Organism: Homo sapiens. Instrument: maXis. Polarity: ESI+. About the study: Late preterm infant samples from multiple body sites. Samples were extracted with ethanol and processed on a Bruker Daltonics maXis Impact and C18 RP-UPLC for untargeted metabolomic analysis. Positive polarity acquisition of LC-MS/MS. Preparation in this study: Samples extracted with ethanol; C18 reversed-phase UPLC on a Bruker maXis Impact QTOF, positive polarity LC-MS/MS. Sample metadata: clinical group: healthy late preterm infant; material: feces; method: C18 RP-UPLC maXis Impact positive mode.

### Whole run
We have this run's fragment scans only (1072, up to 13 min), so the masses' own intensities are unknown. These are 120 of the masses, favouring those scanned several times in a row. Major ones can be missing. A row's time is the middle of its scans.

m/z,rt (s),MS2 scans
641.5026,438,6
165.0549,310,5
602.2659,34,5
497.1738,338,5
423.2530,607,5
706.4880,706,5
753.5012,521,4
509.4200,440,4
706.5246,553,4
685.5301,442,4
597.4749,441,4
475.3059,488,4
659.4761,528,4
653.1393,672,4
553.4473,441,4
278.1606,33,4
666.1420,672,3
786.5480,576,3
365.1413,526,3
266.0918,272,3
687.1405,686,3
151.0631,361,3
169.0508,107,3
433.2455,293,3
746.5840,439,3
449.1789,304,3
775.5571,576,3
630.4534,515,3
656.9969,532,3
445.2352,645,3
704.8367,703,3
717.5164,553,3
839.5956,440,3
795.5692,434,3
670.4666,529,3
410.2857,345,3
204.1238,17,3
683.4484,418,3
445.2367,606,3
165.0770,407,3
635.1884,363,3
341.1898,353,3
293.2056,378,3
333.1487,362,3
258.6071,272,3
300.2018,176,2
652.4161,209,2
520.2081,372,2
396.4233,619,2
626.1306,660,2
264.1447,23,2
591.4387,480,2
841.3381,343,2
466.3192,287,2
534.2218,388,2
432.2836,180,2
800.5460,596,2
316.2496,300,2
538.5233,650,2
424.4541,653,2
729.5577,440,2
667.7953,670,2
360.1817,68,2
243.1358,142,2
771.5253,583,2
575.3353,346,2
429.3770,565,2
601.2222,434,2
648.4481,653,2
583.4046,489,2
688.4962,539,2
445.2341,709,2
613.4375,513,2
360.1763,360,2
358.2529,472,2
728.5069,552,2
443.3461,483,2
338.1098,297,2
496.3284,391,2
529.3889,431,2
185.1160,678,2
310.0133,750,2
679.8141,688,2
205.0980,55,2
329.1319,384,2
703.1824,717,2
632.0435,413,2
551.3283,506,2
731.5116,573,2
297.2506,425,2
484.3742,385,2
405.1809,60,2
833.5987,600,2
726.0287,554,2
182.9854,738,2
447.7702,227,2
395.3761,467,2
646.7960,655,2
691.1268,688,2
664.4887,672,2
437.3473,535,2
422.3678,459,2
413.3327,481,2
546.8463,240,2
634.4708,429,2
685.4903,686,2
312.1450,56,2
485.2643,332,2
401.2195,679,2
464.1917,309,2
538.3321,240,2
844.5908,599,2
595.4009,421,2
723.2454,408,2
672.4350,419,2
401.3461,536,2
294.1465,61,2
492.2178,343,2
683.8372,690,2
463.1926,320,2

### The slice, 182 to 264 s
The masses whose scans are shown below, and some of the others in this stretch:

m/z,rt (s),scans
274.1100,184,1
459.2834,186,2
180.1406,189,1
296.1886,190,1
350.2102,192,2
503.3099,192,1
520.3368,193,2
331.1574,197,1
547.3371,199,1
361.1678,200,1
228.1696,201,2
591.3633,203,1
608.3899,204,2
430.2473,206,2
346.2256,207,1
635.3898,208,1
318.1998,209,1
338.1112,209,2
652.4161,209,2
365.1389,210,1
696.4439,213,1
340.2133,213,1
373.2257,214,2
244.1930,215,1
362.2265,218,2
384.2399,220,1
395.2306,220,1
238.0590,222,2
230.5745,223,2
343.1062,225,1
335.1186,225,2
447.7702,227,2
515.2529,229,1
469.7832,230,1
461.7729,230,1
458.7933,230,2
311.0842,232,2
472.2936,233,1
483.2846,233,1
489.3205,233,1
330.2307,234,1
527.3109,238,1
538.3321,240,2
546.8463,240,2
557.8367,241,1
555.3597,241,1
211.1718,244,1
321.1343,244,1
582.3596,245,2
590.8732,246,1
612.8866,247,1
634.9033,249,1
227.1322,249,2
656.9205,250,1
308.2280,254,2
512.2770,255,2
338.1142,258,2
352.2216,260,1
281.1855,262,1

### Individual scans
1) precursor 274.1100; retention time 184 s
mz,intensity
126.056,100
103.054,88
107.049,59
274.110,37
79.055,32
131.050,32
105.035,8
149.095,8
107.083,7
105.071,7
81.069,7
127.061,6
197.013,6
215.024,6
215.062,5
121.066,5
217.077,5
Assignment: Fragment formulas: 131.050 C9H7O+, 126.056 C6H8NO2+, 107.049 C7H7O+, 105.035 C7H5O+, 103.054 C8H7+, 79.055 C6H7+. Ion formula C15H16NO4+; adduct and structure open.
Ranked candidates for C15H15NO4 [M+H]+: Cc1c(O)c(=O)ccn1C(Cc1ccccc1)C(=O)O, p=0.15 | something else, p=0.85

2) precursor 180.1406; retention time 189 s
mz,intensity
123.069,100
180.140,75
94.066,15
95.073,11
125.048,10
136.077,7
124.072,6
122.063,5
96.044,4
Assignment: Ion formula C11H18NO+; adduct and structure open.

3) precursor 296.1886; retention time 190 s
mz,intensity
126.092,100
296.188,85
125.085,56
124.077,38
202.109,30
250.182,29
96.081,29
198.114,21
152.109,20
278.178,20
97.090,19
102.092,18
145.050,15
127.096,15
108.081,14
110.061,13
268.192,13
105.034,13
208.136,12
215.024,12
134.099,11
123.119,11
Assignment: Assigned ions: 126.092 C7H12NO+, 124.077 C7H10NO+. Ion formula C16H26NO4+; adduct and structure open.

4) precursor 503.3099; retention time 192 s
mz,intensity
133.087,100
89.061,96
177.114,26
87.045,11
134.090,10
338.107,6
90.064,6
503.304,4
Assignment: Neutral formula C22H46O12 ([M+H]+); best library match undecaethylene glycol, SMILES C(COCCOCCOCCOCCOCCOCCO)OCCOCCOCCOCCO.

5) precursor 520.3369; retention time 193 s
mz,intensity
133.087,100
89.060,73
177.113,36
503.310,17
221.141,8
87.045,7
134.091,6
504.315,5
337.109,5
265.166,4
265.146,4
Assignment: Elutes with scan 4, and together they fit one molecule, C22H46O12, as [M+H]+ there and [M+NH4]+ here. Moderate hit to undecaethylene glycol, O(CCOCCOCCOCCO)CCOCCOCCOCCOCCOCCOCCO; C22H46O12 as [M+NH4]+. The formula is firmer than the structure.

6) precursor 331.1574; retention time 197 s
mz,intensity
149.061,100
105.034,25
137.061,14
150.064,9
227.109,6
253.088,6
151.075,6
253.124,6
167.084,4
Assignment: Assigned product ions: 253.124 C17H17O2+, 253.088 C16H13O3+, 227.109 C15H15O2+, 149.061 C9H9O2+, 137.061 C8H9O2+, 105.034 C7H5O+. Likely formula C19H22O5 ([M+H]+, ion C19H23O5+).

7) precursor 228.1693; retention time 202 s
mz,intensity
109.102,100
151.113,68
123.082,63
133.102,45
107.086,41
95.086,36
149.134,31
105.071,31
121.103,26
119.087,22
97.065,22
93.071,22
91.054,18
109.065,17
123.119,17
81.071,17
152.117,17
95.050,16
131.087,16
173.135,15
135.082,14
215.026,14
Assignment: Likely formula C13H22O3 ([M+H]+, ion C13H23O3+). The selected precursor is its M+1 isotope peak.

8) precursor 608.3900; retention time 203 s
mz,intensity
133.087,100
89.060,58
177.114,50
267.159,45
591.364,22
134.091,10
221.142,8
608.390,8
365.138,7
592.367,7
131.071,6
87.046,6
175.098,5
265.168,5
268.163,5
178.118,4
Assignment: Tentative: HO-PEG13-OH (C26H54O14, [M+NH4]+), OCCOCCOCCOCCOCCOCCOCCOCCOCCOCCOCCOCCOCCO, or a close isomer.

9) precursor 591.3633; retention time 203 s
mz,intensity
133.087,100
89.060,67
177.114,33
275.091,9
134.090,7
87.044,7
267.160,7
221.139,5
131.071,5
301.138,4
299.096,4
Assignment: Appears at about the same time as scan 8, and together they fit one molecule, C26H54O14, as [M+NH4]+ there and [M+H]+ here. Formula C26H54O14, ion [M+H]+. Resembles HO-PEG13-OH (OCCOCCOCCOCCOCCOCCOCCOCCOCCOCCOCCOCCOCCO) but not peak for peak; possibly an isomer.

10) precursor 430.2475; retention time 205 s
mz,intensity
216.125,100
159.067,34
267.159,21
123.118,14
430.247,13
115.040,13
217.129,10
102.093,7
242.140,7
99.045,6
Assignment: Likely COC(=O)CCC(=O)OCCN1C(C)(C)CC(OC(=O)CCC(=O)OC)CC1(C)C (C21H35NO8, [M+H]+).
Ranked candidates for C21H35NO8 [M+H]+: COC(=O)CCC(=O)OCCN1C(C)(C)CC(OC(=O)CCC(=O)OC)CC1(C)C, p=0.78 | something else, p=0.22

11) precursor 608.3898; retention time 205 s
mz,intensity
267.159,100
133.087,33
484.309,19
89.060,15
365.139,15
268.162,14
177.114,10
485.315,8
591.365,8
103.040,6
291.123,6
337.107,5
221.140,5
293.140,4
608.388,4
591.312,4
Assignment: Peaks explained: 267.159 C15H23O4+, 133.087 C6H13O3+, 89.060 C4H9O2+. [M+NH4]+ of C26H54O14; best candidate, uncertain: HO-PEG13-OH, OCCOCCOCCOCCOCCOCCOCCOCCOCCOCCOCCOCCOCCO.
Ranked candidates for C26H54O14 [M+NH4]+: HO-PEG13-OH, OCCOCCOCCOCCOCCOCCOCCOCCOCCOCCOCCOCCOCCO, p=0.67 | something else, p=0.33

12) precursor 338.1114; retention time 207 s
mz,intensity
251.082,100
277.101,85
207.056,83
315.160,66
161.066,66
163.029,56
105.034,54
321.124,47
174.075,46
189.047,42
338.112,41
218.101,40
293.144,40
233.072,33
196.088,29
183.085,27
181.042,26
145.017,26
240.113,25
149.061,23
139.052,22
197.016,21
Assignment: Tentative composition C12H20NO10+. Possibly formed in the source.

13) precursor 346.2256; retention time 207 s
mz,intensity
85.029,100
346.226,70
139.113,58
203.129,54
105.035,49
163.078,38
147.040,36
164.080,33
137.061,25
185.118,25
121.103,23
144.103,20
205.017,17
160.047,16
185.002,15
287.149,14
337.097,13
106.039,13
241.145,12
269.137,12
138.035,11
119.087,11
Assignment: CAR 10:1;O2, C17H31NO6, [M+H]+; acylcarnitine by its class-specific fragments. Only the carbons, unsaturation and extra oxygens of the chain are known.

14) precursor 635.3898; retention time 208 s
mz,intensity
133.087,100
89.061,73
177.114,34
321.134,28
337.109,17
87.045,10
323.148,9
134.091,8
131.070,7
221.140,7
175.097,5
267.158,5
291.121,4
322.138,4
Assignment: Likely HO-PEG14-OH, OCCOCCOCCOCCOCCOCCOCCOCCOCCOCCOCCOCCOCCOCCO (C28H58O15, [M+H]+). Class: Organooxygen compounds.
Ranked candidates for C28H58O15 [M+H]+: HO-PEG14-OH, OCCOCCOCCOCCOCCOCCOCCOCCOCCOCCOCCOCCOCCOCCO, p=0.79 | something else, p=0.21

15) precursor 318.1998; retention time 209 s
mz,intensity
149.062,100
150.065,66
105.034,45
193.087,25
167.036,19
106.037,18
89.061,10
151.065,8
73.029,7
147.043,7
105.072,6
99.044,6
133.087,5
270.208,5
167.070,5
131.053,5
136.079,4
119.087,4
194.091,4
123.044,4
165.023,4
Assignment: Fragments with one fitting formula: 89.061 C4H9O2+, 73.029 C3H5O2+.

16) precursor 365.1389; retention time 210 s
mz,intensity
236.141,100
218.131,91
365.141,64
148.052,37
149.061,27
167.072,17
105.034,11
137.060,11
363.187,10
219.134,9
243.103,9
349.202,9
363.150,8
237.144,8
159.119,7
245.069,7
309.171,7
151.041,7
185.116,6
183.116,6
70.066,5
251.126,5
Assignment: Tentatively Di(propylene glycol) dibenzoate, CC(COCC(C)OC(=O)c1ccccc1)OC(=O)c1ccccc1 or a related isomer (C20H22O5, [M+Na]+). This scan alone may not settle the call.
Ranked candidates for C20H22O5 [M+Na]+: Di(propylene glycol) dibenzoate, CC(COCC(C)OC(=O)c1ccccc1)OC(=O)c1ccccc1, p=0.10 | 3-(3-benzoyloxypropoxy)propyl benzoate, O=C(OCCCOCCCOC(=O)c1ccccc1)c1ccccc1, p=0.05 | 2-(2-benzoyloxypropoxy)propyl benzoate, CC(COC(=O)c1ccccc1)OCC(C)OC(=O)c1ccccc1, p=0.04 | [2-(benzoyloxymethyl)-2-(hydroxymethyl)butyl] benzoate, CCC(CO)(COC(=O)c1ccccc1)COC(=O)c1ccccc1, p=0.03 | something else, p=0.78

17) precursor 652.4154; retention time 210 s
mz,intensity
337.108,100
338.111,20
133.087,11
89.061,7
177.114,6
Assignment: Elutes with scan 14, and the two masses fit one molecule, C28H58O15, as [M+H]+ there and [M+NH4]+ here. So this ion is probably C28H62NO15+.

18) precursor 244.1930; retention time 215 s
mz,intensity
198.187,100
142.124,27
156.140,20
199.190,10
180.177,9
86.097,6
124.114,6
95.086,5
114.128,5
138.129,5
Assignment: Likely formula C13H25NO3 ([M+H]+, ion C13H26NO3+).

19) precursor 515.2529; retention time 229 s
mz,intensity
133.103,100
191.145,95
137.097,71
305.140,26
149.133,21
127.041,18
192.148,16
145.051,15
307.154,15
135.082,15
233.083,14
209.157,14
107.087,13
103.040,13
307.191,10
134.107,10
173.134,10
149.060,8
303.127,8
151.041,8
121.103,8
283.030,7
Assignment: Level 3: related to the [M+H]+ ion of a known compound, CC1=C(C=CC(C)OC2OC(CO)C(O)C(O)C2OC2OCC(O)(CO)C2O)C(C)(C)CC(=O)C1, with +C (+12.0000 Da). That gives C25H38O11 ([M+H]+). The formula is firmer than the structure.

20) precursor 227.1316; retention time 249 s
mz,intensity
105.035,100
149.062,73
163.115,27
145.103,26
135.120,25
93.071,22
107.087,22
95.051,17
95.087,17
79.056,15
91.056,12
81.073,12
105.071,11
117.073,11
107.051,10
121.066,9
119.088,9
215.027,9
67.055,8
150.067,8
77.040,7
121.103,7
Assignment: Likely formula C12H18O4 ([M+H]+, ion C12H19O4+).

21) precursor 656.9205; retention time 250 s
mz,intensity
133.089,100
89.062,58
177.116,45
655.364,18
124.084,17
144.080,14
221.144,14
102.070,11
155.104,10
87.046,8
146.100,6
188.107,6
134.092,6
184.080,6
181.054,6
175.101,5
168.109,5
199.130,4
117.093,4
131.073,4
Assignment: Fragments with one fitting formula: 89.062 C4H9O2+, 87.046 C4H7O2+. Often a marker: 89.062 (polyethylene glycol unit); isomers are possible.

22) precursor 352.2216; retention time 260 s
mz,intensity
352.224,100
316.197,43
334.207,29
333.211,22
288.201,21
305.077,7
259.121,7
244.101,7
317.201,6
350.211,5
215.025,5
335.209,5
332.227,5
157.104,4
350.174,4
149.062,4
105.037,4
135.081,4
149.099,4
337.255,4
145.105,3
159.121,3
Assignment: Tentative composition C16H31N3NaO4+. This spectrum alone may not be enough to confirm it.

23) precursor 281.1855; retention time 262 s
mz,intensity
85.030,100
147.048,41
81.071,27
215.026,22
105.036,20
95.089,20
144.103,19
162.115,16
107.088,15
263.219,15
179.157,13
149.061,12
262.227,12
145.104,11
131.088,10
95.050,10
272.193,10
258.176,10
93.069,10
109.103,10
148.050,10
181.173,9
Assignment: Fragments with one fitting formula: 109.103 C8H13+, 107.088 C8H11+, 85.030 C4H5O2+, 81.071 C6H9+.

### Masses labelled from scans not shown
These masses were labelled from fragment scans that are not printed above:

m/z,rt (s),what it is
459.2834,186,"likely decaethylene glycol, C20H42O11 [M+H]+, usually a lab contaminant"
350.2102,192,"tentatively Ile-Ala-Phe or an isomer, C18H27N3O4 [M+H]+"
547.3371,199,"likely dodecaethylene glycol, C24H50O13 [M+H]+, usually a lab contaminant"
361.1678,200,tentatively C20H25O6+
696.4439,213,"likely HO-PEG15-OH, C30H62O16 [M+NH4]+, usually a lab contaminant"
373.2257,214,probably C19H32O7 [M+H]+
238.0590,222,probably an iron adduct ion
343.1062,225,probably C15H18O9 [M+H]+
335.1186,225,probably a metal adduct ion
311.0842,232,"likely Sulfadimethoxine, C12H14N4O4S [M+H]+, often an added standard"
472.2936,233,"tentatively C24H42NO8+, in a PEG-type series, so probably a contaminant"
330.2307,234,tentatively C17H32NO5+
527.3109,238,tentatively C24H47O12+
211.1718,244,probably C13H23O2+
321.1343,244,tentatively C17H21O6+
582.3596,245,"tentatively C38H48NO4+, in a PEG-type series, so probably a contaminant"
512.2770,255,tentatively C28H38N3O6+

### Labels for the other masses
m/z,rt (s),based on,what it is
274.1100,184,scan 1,C15H16NO4+
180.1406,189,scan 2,C11H18NO+
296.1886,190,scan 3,"C16H26NO4+, in a PEG-type series, so probably a contaminant"
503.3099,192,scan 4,"putatively undecaethylene glycol, C22H46O12 [M+H]+, usually a lab contaminant"
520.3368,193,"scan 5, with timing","probably [M+NH4]+ of the molecule that gives 503.3099 (putatively undecaethylene glycol), usually a lab contaminant"
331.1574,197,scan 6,probably C19H22O5 [M+H]+
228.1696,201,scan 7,perhaps an isotope peak of C13H23O3+
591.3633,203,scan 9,"tentatively HO-PEG13-OH or an isomer, C26H54O14 [M+H]+, usually a lab contaminant"
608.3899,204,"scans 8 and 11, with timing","probably [M+NH4]+ of the molecule that gives 591.3633 (tentatively HO-PEG13-OH or an isomer), usually a lab contaminant"
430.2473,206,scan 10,"likely COC(=O)CCC(=O)OCCN1C(C)(C)CC(OC(=O)CCC(=O)OC)CC1(C)C, C21H35NO8 [M+H]+, usually a lab contaminant"
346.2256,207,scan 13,"CAR 10:1;O2, C17H31NO6 [M+H]+"
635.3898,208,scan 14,"likely HO-PEG14-OH, C28H58O15 [M+H]+, usually a lab contaminant"
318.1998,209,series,"probably a PEG-type polymer or detergent, one of a series with steps of C2H4O"
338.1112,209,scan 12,tentatively C12H20NO10+
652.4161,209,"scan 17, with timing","probably [M+NH4]+ of the molecule that gives 635.3898 (likely HO-PEG14-OH), usually a lab contaminant"
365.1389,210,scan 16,"tentatively Di(propylene glycol) dibenzoate or an isomer, C20H22O5 [M+Na]+, usually a lab contaminant"
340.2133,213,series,"probably a PEG-type polymer or detergent, one of a series with steps of C2H4O"
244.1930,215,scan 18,probably C13H25NO3 [M+H]+
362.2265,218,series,"probably a PEG-type polymer or detergent, one of a series with steps of C2H4O"
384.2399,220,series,"probably a PEG-type polymer or detergent, one of a series with steps of C2H4O"
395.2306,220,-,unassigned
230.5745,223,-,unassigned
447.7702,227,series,"probably a PEG-type polymer or detergent, one of a series with steps of C2H4O"
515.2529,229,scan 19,probably C25H38O11 [M+H]+
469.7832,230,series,"probably a PEG-type polymer or detergent, one of a series with steps of C2H4O"
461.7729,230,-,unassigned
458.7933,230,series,"probably a PEG-type polymer or detergent, one of a series with steps of C2H4O"
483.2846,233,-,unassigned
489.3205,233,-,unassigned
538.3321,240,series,"probably a PEG-type polymer or detergent, one of a series with steps of C2H4O"
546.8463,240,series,"probably a PEG-type polymer or detergent, one of a series with steps of C2H4O"
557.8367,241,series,"probably a PEG-type polymer or detergent, one of a series with steps of C2H4O"
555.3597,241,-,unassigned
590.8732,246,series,"probably a PEG-type polymer or detergent, one of a series with steps of C2H4O"
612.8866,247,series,"probably a PEG-type polymer or detergent, one of a series with steps of C2H4O"
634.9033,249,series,"probably a PEG-type polymer or detergent, one of a series with steps of C2H4O"
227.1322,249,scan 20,probably C12H18O4 [M+H]+
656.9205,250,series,"probably a PEG-type polymer or detergent, one of a series with steps of C2H4O"
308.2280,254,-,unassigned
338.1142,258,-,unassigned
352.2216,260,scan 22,tentatively C16H31N3NaO4+
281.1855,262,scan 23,unassigned

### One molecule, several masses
- At 192 s, 2 masses probably come from one molecule, putatively undecaethylene glycol (C22H46O12), usually a lab contaminant: 503.3099 [M+H]+ and 520.3368 [M+NH4]+.
- At 203 s, 2 masses probably come from one molecule, tentatively HO-PEG13-OH or an isomer (C26H54O14), usually a lab contaminant: 591.3633 [M+H]+ and 608.3899 [M+NH4]+.
- At 208 s, 2 masses probably come from one molecule, likely HO-PEG14-OH (C28H58O15), usually a lab contaminant: 635.3898 [M+H]+ and 652.4161 [M+NH4]+.